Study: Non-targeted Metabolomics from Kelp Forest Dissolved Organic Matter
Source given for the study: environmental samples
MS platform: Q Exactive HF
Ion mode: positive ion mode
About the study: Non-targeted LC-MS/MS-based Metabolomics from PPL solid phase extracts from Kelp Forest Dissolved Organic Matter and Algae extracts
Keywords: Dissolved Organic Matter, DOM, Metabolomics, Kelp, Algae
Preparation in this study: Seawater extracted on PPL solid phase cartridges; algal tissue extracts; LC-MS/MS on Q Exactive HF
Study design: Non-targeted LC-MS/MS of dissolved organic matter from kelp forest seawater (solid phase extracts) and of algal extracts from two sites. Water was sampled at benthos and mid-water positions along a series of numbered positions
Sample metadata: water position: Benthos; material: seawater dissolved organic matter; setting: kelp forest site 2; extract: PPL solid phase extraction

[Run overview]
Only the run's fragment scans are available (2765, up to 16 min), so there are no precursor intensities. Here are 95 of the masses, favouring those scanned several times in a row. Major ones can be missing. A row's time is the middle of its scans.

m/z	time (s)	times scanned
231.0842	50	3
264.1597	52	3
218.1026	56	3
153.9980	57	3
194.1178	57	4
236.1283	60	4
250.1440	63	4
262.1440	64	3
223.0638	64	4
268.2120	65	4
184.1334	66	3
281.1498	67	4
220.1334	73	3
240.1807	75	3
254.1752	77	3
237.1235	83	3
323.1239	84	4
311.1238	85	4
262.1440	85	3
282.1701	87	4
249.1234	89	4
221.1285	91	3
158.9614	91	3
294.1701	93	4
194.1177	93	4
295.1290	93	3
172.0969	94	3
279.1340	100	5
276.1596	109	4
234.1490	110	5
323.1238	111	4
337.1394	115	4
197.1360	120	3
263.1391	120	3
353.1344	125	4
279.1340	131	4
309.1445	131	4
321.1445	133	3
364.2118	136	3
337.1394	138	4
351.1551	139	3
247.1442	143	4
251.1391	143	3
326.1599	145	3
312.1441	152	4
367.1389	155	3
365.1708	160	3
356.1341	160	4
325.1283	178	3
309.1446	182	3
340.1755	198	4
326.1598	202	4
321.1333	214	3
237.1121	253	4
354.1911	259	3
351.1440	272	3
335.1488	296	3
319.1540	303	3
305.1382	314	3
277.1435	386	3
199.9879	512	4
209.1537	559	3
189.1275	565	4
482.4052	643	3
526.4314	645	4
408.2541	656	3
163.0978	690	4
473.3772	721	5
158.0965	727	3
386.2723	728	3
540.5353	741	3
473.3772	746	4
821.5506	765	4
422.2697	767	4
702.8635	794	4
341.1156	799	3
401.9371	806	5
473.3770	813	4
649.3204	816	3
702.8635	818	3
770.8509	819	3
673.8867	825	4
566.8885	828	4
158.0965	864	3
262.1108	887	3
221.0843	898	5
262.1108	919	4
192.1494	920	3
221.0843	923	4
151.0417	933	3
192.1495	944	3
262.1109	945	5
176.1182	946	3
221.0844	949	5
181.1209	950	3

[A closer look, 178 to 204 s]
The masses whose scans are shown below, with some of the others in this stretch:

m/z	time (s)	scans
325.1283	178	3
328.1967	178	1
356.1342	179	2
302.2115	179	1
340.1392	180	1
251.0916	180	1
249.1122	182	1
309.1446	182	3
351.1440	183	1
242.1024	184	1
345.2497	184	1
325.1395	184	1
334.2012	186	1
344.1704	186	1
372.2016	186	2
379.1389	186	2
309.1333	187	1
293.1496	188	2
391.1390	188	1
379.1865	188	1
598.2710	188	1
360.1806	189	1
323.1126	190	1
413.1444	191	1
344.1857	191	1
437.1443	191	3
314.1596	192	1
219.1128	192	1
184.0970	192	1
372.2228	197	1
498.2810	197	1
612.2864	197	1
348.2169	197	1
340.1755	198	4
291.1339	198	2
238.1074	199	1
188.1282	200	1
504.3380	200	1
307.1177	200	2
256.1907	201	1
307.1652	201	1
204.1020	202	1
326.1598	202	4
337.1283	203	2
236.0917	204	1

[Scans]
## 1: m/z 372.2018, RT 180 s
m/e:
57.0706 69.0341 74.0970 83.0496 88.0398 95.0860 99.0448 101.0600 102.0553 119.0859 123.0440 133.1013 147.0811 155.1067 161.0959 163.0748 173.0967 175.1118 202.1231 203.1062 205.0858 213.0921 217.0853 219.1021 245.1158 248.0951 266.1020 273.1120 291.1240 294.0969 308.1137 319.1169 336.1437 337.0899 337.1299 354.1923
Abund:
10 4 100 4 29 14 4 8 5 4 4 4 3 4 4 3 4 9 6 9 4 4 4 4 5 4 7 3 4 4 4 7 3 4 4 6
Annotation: Likely formula C18H29NO7 ([M+H]+, ion C18H30NO7+). Confidence 0.82.
Assigned peaks:
- 57.0706: C4H9+
- 69.0341: C4H5O+
- 74.0970: C4H12N+
- 83.0496: C5H7O+
- 88.0398: C3H6NO2+
- 95.0860: C7H11+
- 99.0448: C5H7O2+
- 101.0600: C5H9O2+
- 102.0553: C4H8NO2+
- 119.0859: C9H11+
- 133.1013: C10H13+
- 155.1067: C9H15O2+
- 175.1118: C12H15O+
- 202.1231: C13H16NO+
- 203.1062: C13H15O2+
- 291.1240: C16H19O5+
- 354.1923: C18H28NO6+ (H2O lost)

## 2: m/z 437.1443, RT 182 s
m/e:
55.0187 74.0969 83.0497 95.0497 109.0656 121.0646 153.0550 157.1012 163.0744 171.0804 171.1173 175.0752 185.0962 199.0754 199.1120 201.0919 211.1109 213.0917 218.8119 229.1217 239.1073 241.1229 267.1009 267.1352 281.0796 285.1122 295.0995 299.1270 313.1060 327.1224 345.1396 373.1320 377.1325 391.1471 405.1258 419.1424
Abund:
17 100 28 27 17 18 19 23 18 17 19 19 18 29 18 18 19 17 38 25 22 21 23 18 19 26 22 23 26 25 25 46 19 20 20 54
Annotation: Tentative composition C21H25O10+.

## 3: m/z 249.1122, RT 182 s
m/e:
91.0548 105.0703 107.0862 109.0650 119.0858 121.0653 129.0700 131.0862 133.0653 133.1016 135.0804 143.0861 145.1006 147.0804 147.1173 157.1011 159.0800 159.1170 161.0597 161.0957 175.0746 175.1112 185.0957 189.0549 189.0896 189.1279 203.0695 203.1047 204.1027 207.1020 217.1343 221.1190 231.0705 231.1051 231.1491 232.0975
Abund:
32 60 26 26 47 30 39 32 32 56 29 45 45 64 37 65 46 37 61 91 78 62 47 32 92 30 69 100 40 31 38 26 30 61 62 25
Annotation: Mass differences fit CO to 221.1190, C2H2O to 207.1020, CH2O2 + H2O to 185.0957, C2H2O3 to 175.1112. Low-mass fragments fit 159.1170 C12H15+, 147.1173 C11H15+, 147.0804 C10H11O+, 143.0861 C11H11+, 135.0804 C9H11O+, 133.1016 C10H13+, 131.0862 C10H11+, 129.0700 C10H9+, 121.0653 C8H9O+, 119.0858 C9H11+, 109.0650 C7H9O+, 107.0862 C8H11+, 105.0703 C8H9+, 91.0548 C7H7+. No confident formula. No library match.

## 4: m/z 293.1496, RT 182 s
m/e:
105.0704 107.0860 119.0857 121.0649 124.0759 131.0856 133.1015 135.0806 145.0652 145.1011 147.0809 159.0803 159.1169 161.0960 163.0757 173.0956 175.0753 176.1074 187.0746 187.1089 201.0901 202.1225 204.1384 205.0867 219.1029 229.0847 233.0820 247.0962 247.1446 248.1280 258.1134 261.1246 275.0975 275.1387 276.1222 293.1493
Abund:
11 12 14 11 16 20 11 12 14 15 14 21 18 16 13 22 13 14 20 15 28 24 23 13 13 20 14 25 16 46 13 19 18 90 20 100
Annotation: Ion formula C15H21N2O4+; adduct and structure open. A better scan would help confirm this. Confidence 0.96.
Assigned peaks:
- 105.0704: C8H9+
- 107.0860: C8H11+
- 119.0857: C9H11+
- 121.0649: C8H9O+
- 124.0759: C7H10NO+
- 131.0856: C10H11+
- 133.1015: C10H13+
- 135.0806: C9H11O+
- 145.0652: C10H9O+
- 145.1011: C11H13+
- 147.0809: C10H11O+
- 159.0803: C11H11O+
- 159.1169: C12H15+
- 161.0960: C11H13O+
- 163.0757: C10H11O2+
- 173.0956: C12H13O+
- 175.0753: C11H11O2+
- 176.1074: C11H14NO+
- 187.1089: C8H15N2O3+
- 202.1225: C13H16NO+ (C2H5NO3 lost)
- 204.1384: C13H18NO+ (C2H3NO3 lost)
- 205.0867: C12H13O3+ (C3H8N2O lost)
- 219.1029: C13H15O3+ (C2H6N2O lost)
- 233.0820: C13H13O4+ (C2H8N2 lost)
- 247.0962: C14H15O4+ (CH6N2 lost)
- 247.1446: C14H19N2O2+ (CH2O2 lost)
- 248.1280: C14H18NO3+ (CH3NO lost)
- 258.1134: C15H16NO3+ (H2O + NH3 lost)
- 261.1246: C14H17N2O3+ (CH4O lost)
- 293.1493: C15H21N2O4+ precursor
Candidates for C15H20N2O4 [M+H]+, with the chance of each:
- Epiderstatin, CC1CC(C)C(O)=NC1=CC(=O)CC1CC(=O)N=C(O)C1 (0.27)
- Fusarochromanone, CC1(C)CC(=O)c2c(ccc(C(=O)CC(N)CO)c2N)O1 (0.12)
- Bripiodionen, CC(C)C1OC(=C2C(=O)C(CC(N)=O)N=C2O)C=CC1C (0.07)
- CC1(C)CC2C(=O)NC(=O)C2CCC2C(=O)NC(=O)C2C1 (0.03)
- other (0.51)

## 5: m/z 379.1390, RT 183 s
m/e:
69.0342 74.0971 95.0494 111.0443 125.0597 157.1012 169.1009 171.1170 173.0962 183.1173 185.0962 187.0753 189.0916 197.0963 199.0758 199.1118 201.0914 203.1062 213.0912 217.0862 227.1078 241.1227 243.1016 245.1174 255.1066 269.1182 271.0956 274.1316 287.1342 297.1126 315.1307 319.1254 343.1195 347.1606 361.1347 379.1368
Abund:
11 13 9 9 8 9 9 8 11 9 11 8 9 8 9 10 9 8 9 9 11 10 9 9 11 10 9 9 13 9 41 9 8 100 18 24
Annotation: Likely formula C19H22O8 ([M+H]+, ion C19H23O8+).

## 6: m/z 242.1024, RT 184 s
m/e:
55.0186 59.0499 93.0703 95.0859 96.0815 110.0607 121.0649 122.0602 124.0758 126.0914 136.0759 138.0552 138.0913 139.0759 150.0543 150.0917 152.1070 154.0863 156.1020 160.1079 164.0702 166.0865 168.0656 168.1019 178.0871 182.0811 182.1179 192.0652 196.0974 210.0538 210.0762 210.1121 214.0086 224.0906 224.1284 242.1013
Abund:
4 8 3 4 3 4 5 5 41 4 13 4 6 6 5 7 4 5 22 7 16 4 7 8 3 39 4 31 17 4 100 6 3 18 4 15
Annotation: Likely formula C11H15NO5 ([M+H]+, ion C11H16NO5+). Confidence 0.85.
Assigned peaks:
- 59.0499: C3H7O+
- 95.0859: C7H11+
- 121.0649: C8H9O+
- 122.0602: C7H8NO+
- 124.0758: C7H10NO+
- 136.0759: C8H10NO+
- 138.0552: C7H8NO2+
- 138.0913: C8H12NO+
- 139.0759: C8H11O2+
- 150.0917: C9H12NO+ (C2H4O4 lost)
- 154.0863: C8H12NO2+ (C3H4O3 lost)
- 156.1020: C8H14NO2+ (C3H2O3 lost)
- 164.0702: C9H10NO2+ (C2H6O3 lost)
- 166.0865: C9H12NO2+ (C2H4O3 lost)
- 168.0656: C8H10NO3+ (C3H6O2 lost)
- 168.1019: C9H14NO2+ (C2H2O3 lost)
- 182.0811: C9H12NO3+ (C2H4O2 lost)
- 192.0652: C10H10NO3+
- 196.0974: C10H14NO3+ (CH2O2 lost)
- 210.0762: C10H12NO4+ (CH4O lost)
- 242.1013: C11H16NO5+ precursor

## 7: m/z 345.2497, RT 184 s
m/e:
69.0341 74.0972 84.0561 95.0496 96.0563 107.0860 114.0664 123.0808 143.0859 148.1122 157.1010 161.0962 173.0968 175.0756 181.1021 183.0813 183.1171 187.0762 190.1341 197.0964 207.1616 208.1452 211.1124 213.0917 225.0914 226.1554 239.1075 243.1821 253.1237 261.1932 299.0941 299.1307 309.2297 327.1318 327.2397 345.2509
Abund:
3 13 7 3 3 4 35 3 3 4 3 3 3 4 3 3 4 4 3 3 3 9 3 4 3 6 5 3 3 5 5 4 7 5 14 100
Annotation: Tentative composition C16H33N4O4+. Confidence 0.59.
Assigned peaks:
- 69.0341: C4H5O+
- 74.0972: C4H12N+
- 84.0561: C3H6N3+
- 95.0496: C6H7O+
- 96.0563: C4H6N3+
- 107.0860: C8H11+
- 114.0664: C4H8N3O+
- 123.0808: C8H11O+
- 143.0859: C11H11+
- 148.1122: C10H14N+
- 157.1010: C12H13+
- 161.0962: C11H13O+
- 173.0968: C12H13O+
- 175.0756: C11H11O2+
- 181.1021: C14H13+
- 183.0813: C13H11O+
- 183.1171: C14H15+
- 187.0762: C12H11O2+
- 226.1554: C11H20N3O2+
- 243.1821: C11H23N4O2+
- 261.1932: C11H25N4O3+ (C5H8O lost)
- 309.2297: C16H29N4O2+ (2 H2O lost)
- 327.2397: C16H31N4O3+ (H2O lost)
- 345.2509: C16H33N4O4+ precursor

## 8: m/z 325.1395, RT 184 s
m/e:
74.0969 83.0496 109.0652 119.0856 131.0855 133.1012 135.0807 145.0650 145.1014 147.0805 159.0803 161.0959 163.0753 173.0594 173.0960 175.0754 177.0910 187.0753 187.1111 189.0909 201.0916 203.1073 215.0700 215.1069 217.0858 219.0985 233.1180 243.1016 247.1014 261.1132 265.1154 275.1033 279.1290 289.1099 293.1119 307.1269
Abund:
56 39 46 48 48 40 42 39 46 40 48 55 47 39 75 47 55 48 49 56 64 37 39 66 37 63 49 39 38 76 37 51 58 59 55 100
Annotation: Tentative composition C15H21N2O6+. A better scan would help confirm this. Confidence 0.86.
Assigned peaks:
- 74.0969: C4H12N+
- 83.0496: C5H7O+
- 109.0652: C7H9O+
- 119.0856: C9H11+
- 131.0855: C10H11+
- 133.1012: C10H13+
- 135.0807: C9H11O+
- 145.0650: C10H9O+
- 145.1014: C11H13+
- 147.0805: C10H11O+
- 159.0803: C11H11O+
- 161.0959: C11H13O+
- 163.0753: C10H11O2+
- 173.0594: C11H9O2+
- 173.0960: C12H13O+
- 175.0754: C11H11O2+
- 177.0910: C11H13O2+
- 187.0753: C12H11O2+
- 189.0909: C12H13O2+
- 201.0916: C13H13O2+
- 203.1073: C13H15O2+
- 215.0700: C13H11O3+
- 215.1069: C14H15O2+
- 217.0858: C13H13O3+
- 219.0985: C8H15N2O5+
- 233.1180: C14H17O3+ (CH4N2O3 lost)
- 275.1033: C14H15N2O4+

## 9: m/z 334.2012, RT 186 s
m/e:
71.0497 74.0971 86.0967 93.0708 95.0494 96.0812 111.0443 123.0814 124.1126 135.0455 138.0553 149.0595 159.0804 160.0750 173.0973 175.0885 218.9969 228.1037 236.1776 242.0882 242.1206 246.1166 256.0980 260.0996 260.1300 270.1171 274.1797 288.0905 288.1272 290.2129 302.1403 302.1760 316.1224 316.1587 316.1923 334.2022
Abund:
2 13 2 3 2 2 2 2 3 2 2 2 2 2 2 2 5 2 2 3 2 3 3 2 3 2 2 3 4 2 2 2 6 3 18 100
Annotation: Ion formula C19H28NO4+; adduct and structure open. Confidence 0.97.
Assigned peaks:
- 71.0497: C4H7O+
- 74.0971: C4H12N+
- 86.0967: C5H12N+
- 93.0708: C7H9+
- 95.0494: C6H7O+
- 96.0812: C6H10N+
- 111.0443: C6H7O2+
- 123.0814: C8H11O+
- 124.1126: C8H14N+
- 138.0553: C7H8NO2+
- 149.0595: C9H9O2+
- 159.0804: C11H11O+
- 173.0973: C12H13O+
- 236.1776: C15H24O2+•
- 290.2129: C18H28NO2+ (CO2 lost)
- 302.1760: C18H24NO3+ (CH4O lost)
- 316.1923: C19H26NO3+ (H2O lost)
- 334.2022: C19H28NO4+ precursor
Candidates for C19H27NO4 [M+H]+, with the chance of each:
- Drotebanol, COc1ccc2c(c1OC)C13CCN(C)C(C2)C1(O)CCC(O)C3 (0.23)
- COc1cc2c(cc1OC)C1CC(=O)C(CC(C)(C)O)CN1CC2 (0.03)
- other (0.74)

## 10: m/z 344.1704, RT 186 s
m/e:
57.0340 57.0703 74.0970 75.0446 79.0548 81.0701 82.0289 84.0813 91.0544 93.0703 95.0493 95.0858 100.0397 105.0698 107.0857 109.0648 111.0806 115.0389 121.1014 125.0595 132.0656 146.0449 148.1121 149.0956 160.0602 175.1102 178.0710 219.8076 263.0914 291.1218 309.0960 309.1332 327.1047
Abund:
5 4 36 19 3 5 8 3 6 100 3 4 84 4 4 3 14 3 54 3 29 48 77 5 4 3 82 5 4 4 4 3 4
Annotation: Ion formula C16H26NO7+; adduct and structure open. Confidence 0.99.
Assigned peaks:
- 57.0340: C3H5O+
- 74.0970: C4H12N+
- 75.0446: C3H7O2+
- 81.0701: C6H9+
- 82.0289: C4H4NO+
- 91.0544: C7H7+
- 93.0703: C7H9+
- 100.0397: C4H6NO2+
- 111.0806: C7H11O+
- 121.1014: C9H13+
- 132.0656: C5H10NO3+
- 146.0449: C5H8NO4+
- 148.1121: C10H14N+
- 149.0956: C10H13O+
- 160.0602: C6H10NO4+
- 178.0710: C6H12NO5+

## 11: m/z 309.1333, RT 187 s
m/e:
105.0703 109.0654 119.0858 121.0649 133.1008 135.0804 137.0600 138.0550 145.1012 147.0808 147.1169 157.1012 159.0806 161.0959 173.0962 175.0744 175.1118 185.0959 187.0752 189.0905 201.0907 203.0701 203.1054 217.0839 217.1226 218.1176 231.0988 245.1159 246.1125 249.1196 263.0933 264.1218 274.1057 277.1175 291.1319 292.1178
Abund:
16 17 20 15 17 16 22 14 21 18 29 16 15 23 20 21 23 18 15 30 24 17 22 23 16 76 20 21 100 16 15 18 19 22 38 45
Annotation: Mass differences fit C2H6O to 263.0933, C6H10O5 to 147.0808, C6H8O6 to 133.1008. Low-mass fragments fit 173.0962 C12H13O+, 159.0806 C11H11O+, 157.1012 C12H13+, 147.1169 C11H15+, 145.1012 C11H13+, 138.0550 C7H8NO2+, 137.0600 C8H9O2+, 135.0804 C9H11O+, 121.0649 C8H9O+, 119.0858 C9H11+, 109.0654 C7H9O+, 105.0703 C8H9+. No confident formula. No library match.

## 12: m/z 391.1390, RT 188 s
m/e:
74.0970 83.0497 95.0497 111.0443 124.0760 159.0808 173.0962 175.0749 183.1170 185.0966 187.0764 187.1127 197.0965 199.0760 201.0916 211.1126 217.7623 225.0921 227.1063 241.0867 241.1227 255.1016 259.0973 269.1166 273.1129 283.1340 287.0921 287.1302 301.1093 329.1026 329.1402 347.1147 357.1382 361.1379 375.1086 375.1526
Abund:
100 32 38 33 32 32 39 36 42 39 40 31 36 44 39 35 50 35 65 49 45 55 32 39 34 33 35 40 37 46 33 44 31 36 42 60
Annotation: Likely formula C20H22O8 ([M+H]+, ion C20H23O8+). Confidence 0.84.
Assigned peaks:
- 83.0497: C5H7O+
- 95.0497: C6H7O+
- 111.0443: C6H7O2+
- 159.0808: C11H11O+
- 173.0962: C12H13O+
- 175.0749: C11H11O2+
- 183.1170: C14H15+
- 185.0966: C13H13O+
- 187.0764: C12H11O2+
- 187.1127: C13H15O+
- 197.0965: C14H13O+
- 199.0760: C13H11O2+
- 201.0916: C13H13O2+
- 211.1126: C15H15O+
- 225.0921: C15H13O2+
- 227.1063: C15H15O2+
- 241.0867: C15H13O3+
- 241.1227: C16H17O2+
- 255.1016: C16H15O3+
- 259.0973: C15H15O4+
- 273.1129: C16H17O4+
- 283.1340: C18H19O3+
- 287.0921: C16H15O5+
- 329.1026: C18H17O6+ (C2H6O2 lost)
- 329.1402: C19H21O5+ (CH2O3 lost)
- 375.1086: C19H19O8+ (CH4 lost)

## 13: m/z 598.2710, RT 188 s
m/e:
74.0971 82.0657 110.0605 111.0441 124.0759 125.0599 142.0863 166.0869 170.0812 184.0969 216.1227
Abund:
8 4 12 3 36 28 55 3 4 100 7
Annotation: Tentative composition C25H44NO15+. Confidence 0.54.
Assigned peaks:
- 74.0971: C4H12N+
- 82.0657: C5H8N+
- 110.0605: C6H8NO+
- 124.0759: C7H10NO+
- 125.0599: C7H9O2+
- 142.0863: C7H12NO2+
- 170.0812: C8H12NO3+
- 184.0969: C9H14NO3+
- 216.1227: C10H18NO4+

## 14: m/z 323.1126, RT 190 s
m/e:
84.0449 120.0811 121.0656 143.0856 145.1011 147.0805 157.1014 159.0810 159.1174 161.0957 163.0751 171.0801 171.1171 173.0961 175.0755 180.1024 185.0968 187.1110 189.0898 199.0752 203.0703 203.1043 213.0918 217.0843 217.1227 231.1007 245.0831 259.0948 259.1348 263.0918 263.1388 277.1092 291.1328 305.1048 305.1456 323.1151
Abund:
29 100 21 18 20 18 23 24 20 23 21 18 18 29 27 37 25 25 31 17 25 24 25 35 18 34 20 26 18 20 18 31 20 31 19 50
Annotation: Mass differences fit C2H4O2 to 263.0918, C6H8O6 to 147.0805. Low-mass fragments fit 173.0961 C12H13O+, 159.1174 C12H15+, 157.1014 C12H13+, 147.0805 C10H11O+, 145.1011 C11H13+, 143.0856 C11H11+, 120.0811 C8H10N+, 84.0449 C4H6NO+. No confident formula. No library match.

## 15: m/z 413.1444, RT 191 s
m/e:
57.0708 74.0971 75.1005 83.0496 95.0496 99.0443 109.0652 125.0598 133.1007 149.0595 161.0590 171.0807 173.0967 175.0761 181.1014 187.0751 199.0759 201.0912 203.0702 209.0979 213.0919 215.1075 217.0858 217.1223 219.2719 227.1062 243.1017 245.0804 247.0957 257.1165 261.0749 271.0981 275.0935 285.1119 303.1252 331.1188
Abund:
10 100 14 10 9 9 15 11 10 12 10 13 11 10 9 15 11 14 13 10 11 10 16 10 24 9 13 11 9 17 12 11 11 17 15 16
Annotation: Tentative composition C19H25O10+. Confidence 0.57.
Assigned peaks:
- 57.0708: C4H9+
- 83.0496: C5H7O+
- 95.0496: C6H7O+
- 99.0443: C5H7O2+
- 109.0652: C7H9O+
- 125.0598: C7H9O2+
- 133.1007: C10H13+
- 149.0595: C9H9O2+
- 171.0807: C12H11O+
- 173.0967: C12H13O+
- 175.0761: C11H11O2+
- 181.1014: C14H13+
- 187.0751: C12H11O2+
- 199.0759: C13H11O2+
- 201.0912: C13H13O2+
- 203.0702: C12H11O3+
- 213.0919: C14H13O2+
- 215.1075: C14H15O2+
- 217.0858: C13H13O3+
- 217.1223: C14H17O2+
- 243.1017: C15H15O3+
- 271.0981: C16H15O4+
- 285.1119: C17H17O4+
- 331.1188: C18H19O6+

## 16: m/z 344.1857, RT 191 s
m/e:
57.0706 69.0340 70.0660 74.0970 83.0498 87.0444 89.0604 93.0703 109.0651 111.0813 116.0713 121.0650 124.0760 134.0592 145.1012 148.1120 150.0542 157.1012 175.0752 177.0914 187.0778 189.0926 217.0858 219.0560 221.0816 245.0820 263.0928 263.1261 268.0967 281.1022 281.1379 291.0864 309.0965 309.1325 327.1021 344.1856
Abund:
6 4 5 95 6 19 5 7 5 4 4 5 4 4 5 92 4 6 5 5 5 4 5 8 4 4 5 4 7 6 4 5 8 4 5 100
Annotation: Ion formula C20H26NO4+; adduct and structure open. Confidence 0.99.
Assigned peaks:
- 57.0706: C4H9+
- 69.0340: C4H5O+
- 70.0660: C4H8N+
- 74.0970: C4H12N+
- 83.0498: C5H7O+
- 87.0444: C4H7O2+
- 93.0703: C7H9+
- 109.0651: C7H9O+
- 111.0813: C7H11O+
- 121.0650: C8H9O+
- 124.0760: C7H10NO+
- 145.1012: C11H13+
- 148.1120: C10H14N+
- 157.1012: C12H13+
- 175.0752: C11H11O2+
- 177.0914: C11H13O2+
- 217.0858: C13H13O3+
- 221.0816: C12H13O4+
- 245.0820: C14H13O4+ (C6H13N lost)
- 344.1856: C20H26NO4+ precursor

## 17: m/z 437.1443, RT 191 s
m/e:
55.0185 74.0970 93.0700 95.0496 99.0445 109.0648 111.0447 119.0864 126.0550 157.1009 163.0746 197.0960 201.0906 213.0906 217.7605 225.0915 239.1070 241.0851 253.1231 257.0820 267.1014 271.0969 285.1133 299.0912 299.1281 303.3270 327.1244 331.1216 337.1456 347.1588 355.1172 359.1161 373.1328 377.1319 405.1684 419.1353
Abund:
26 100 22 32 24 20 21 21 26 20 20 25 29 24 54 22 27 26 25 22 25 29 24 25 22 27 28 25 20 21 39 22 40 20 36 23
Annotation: Tentative composition C21H25O10+. Confidence 0.57.
Assigned peaks:
- 55.0185: C3H3O+
- 93.0700: C7H9+
- 95.0496: C6H7O+
- 99.0445: C5H7O2+
- 109.0648: C7H9O+
- 111.0447: C6H7O2+
- 119.0864: C9H11+
- 157.1009: C12H13+
- 197.0960: C14H13O+
- 201.0906: C13H13O2+
- 213.0906: C14H13O2+
- 225.0915: C15H13O2+
- 239.1070: C16H15O2+
- 253.1231: C17H17O2+
- 257.0820: C15H13O4+
- 267.1014: C17H15O3+
- 271.0969: C16H15O4+
- 285.1133: C17H17O4+
- 299.0912: C17H15O5+
- 299.1281: C18H19O4+
- 327.1244: C19H19O5+
- 419.1353: C21H23O9+ (H2O lost)

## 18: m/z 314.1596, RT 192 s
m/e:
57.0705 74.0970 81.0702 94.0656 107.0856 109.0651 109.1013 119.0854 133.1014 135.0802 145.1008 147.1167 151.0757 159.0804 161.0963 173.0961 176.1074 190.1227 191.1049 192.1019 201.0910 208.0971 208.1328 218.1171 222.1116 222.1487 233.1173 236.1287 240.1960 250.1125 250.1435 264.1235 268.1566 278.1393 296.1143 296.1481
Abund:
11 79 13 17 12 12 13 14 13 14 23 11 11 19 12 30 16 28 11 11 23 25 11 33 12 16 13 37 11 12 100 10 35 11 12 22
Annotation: Likely formula C15H23NO6 ([M+H]+, ion C15H24NO6+). Confidence 0.85.
Assigned peaks:
- 57.0705: C4H9+
- 74.0970: C4H12N+
- 81.0702: C6H9+
- 94.0656: C6H8N+
- 107.0856: C8H11+
- 109.0651: C7H9O+
- 109.1013: C8H13+
- 119.0854: C9H11+
- 133.1014: C10H13+
- 135.0802: C9H11O+
- 145.1008: C11H13+
- 147.1167: C11H15+
- 151.0757: C9H11O2+
- 159.0804: C11H11O+
- 161.0963: C11H13O+
- 173.0961: C12H13O+
- 176.1074: C11H14NO+
- 190.1227: C12H16NO+
- 192.1019: C11H14NO2+
- 201.0910: C13H13O2+
- 208.0971: C11H14NO3+
- 208.1328: C12H18NO2+
- 222.1487: C13H20NO2+ (C2H4O4 lost)
- 233.1173: C14H17O3+
- 236.1287: C13H18NO3+ (C2H6O3 lost)
- 250.1435: C14H20NO3+ (CH2O2 + H2O lost)
- 264.1235: C14H18NO4+
- 278.1393: C15H20NO4+ (2 H2O lost)

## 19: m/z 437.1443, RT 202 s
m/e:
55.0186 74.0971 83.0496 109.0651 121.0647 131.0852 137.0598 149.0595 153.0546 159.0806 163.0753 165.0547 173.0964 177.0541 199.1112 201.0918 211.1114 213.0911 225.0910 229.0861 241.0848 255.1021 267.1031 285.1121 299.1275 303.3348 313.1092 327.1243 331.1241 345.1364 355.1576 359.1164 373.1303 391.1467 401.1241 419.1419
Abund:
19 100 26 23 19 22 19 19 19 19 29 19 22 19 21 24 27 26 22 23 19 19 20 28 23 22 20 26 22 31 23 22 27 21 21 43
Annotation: Tentative composition C21H25O10+. Confidence 0.79.
Assigned peaks:
- 55.0186: C3H3O+
- 83.0496: C5H7O+
- 109.0651: C7H9O+
- 121.0647: C8H9O+
- 131.0852: C10H11+
- 137.0598: C8H9O2+
- 149.0595: C9H9O2+
- 153.0546: C8H9O3+
- 159.0806: C11H11O+
- 163.0753: C10H11O2+
- 165.0547: C9H9O3+
- 173.0964: C12H13O+
- 177.0541: C10H9O3+
- 201.0918: C13H13O2+
- 211.1114: C15H15O+
- 213.0911: C14H13O2+
- 225.0910: C15H13O2+
- 229.0861: C14H13O3+
- 255.1021: C16H15O3+
- 267.1031: C17H15O3+
- 285.1121: C17H17O4+
- 327.1243: C19H19O5+
- 401.1241: C21H21O8+ (2 H2O lost)

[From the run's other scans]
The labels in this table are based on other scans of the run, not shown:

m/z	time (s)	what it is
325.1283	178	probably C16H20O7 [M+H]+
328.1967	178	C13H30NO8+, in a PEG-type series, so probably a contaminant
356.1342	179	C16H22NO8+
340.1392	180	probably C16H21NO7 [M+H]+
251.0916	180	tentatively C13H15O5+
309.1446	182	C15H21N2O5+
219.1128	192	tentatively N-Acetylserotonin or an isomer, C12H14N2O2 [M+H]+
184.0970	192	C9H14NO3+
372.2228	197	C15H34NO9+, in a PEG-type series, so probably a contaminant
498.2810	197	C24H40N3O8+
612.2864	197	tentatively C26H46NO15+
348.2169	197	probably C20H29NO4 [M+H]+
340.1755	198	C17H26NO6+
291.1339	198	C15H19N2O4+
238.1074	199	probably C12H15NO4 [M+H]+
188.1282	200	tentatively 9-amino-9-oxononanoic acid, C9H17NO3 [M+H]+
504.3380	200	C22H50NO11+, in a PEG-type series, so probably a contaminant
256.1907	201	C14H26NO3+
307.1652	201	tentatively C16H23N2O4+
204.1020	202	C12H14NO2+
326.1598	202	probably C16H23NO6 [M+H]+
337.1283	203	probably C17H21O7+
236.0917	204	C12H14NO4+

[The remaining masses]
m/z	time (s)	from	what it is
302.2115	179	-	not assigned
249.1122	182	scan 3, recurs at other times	not assigned (perhaps background, or a peak's tail)
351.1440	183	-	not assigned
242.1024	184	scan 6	probably C11H15NO5 [M+H]+
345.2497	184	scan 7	tentatively C16H33N4O4+
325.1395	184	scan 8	tentatively C15H21N2O6+
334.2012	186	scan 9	C19H28NO4+
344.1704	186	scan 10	C16H26NO7+
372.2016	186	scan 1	probably C18H29NO7 [M+H]+
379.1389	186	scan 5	probably C19H22O8 [M+H]+
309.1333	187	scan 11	not assigned
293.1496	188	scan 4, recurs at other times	probably C15H21N2O4+ (perhaps background, or a peak's tail)
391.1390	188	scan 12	probably C20H22O8 [M+H]+
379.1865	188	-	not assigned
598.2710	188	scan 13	tentatively C25H44NO15+
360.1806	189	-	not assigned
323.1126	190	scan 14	not assigned
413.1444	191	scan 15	tentatively C19H25O10+
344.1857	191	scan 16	C20H26NO4+
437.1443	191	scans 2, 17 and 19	tentatively C21H25O10+
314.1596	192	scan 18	probably C15H23NO6 [M+H]+
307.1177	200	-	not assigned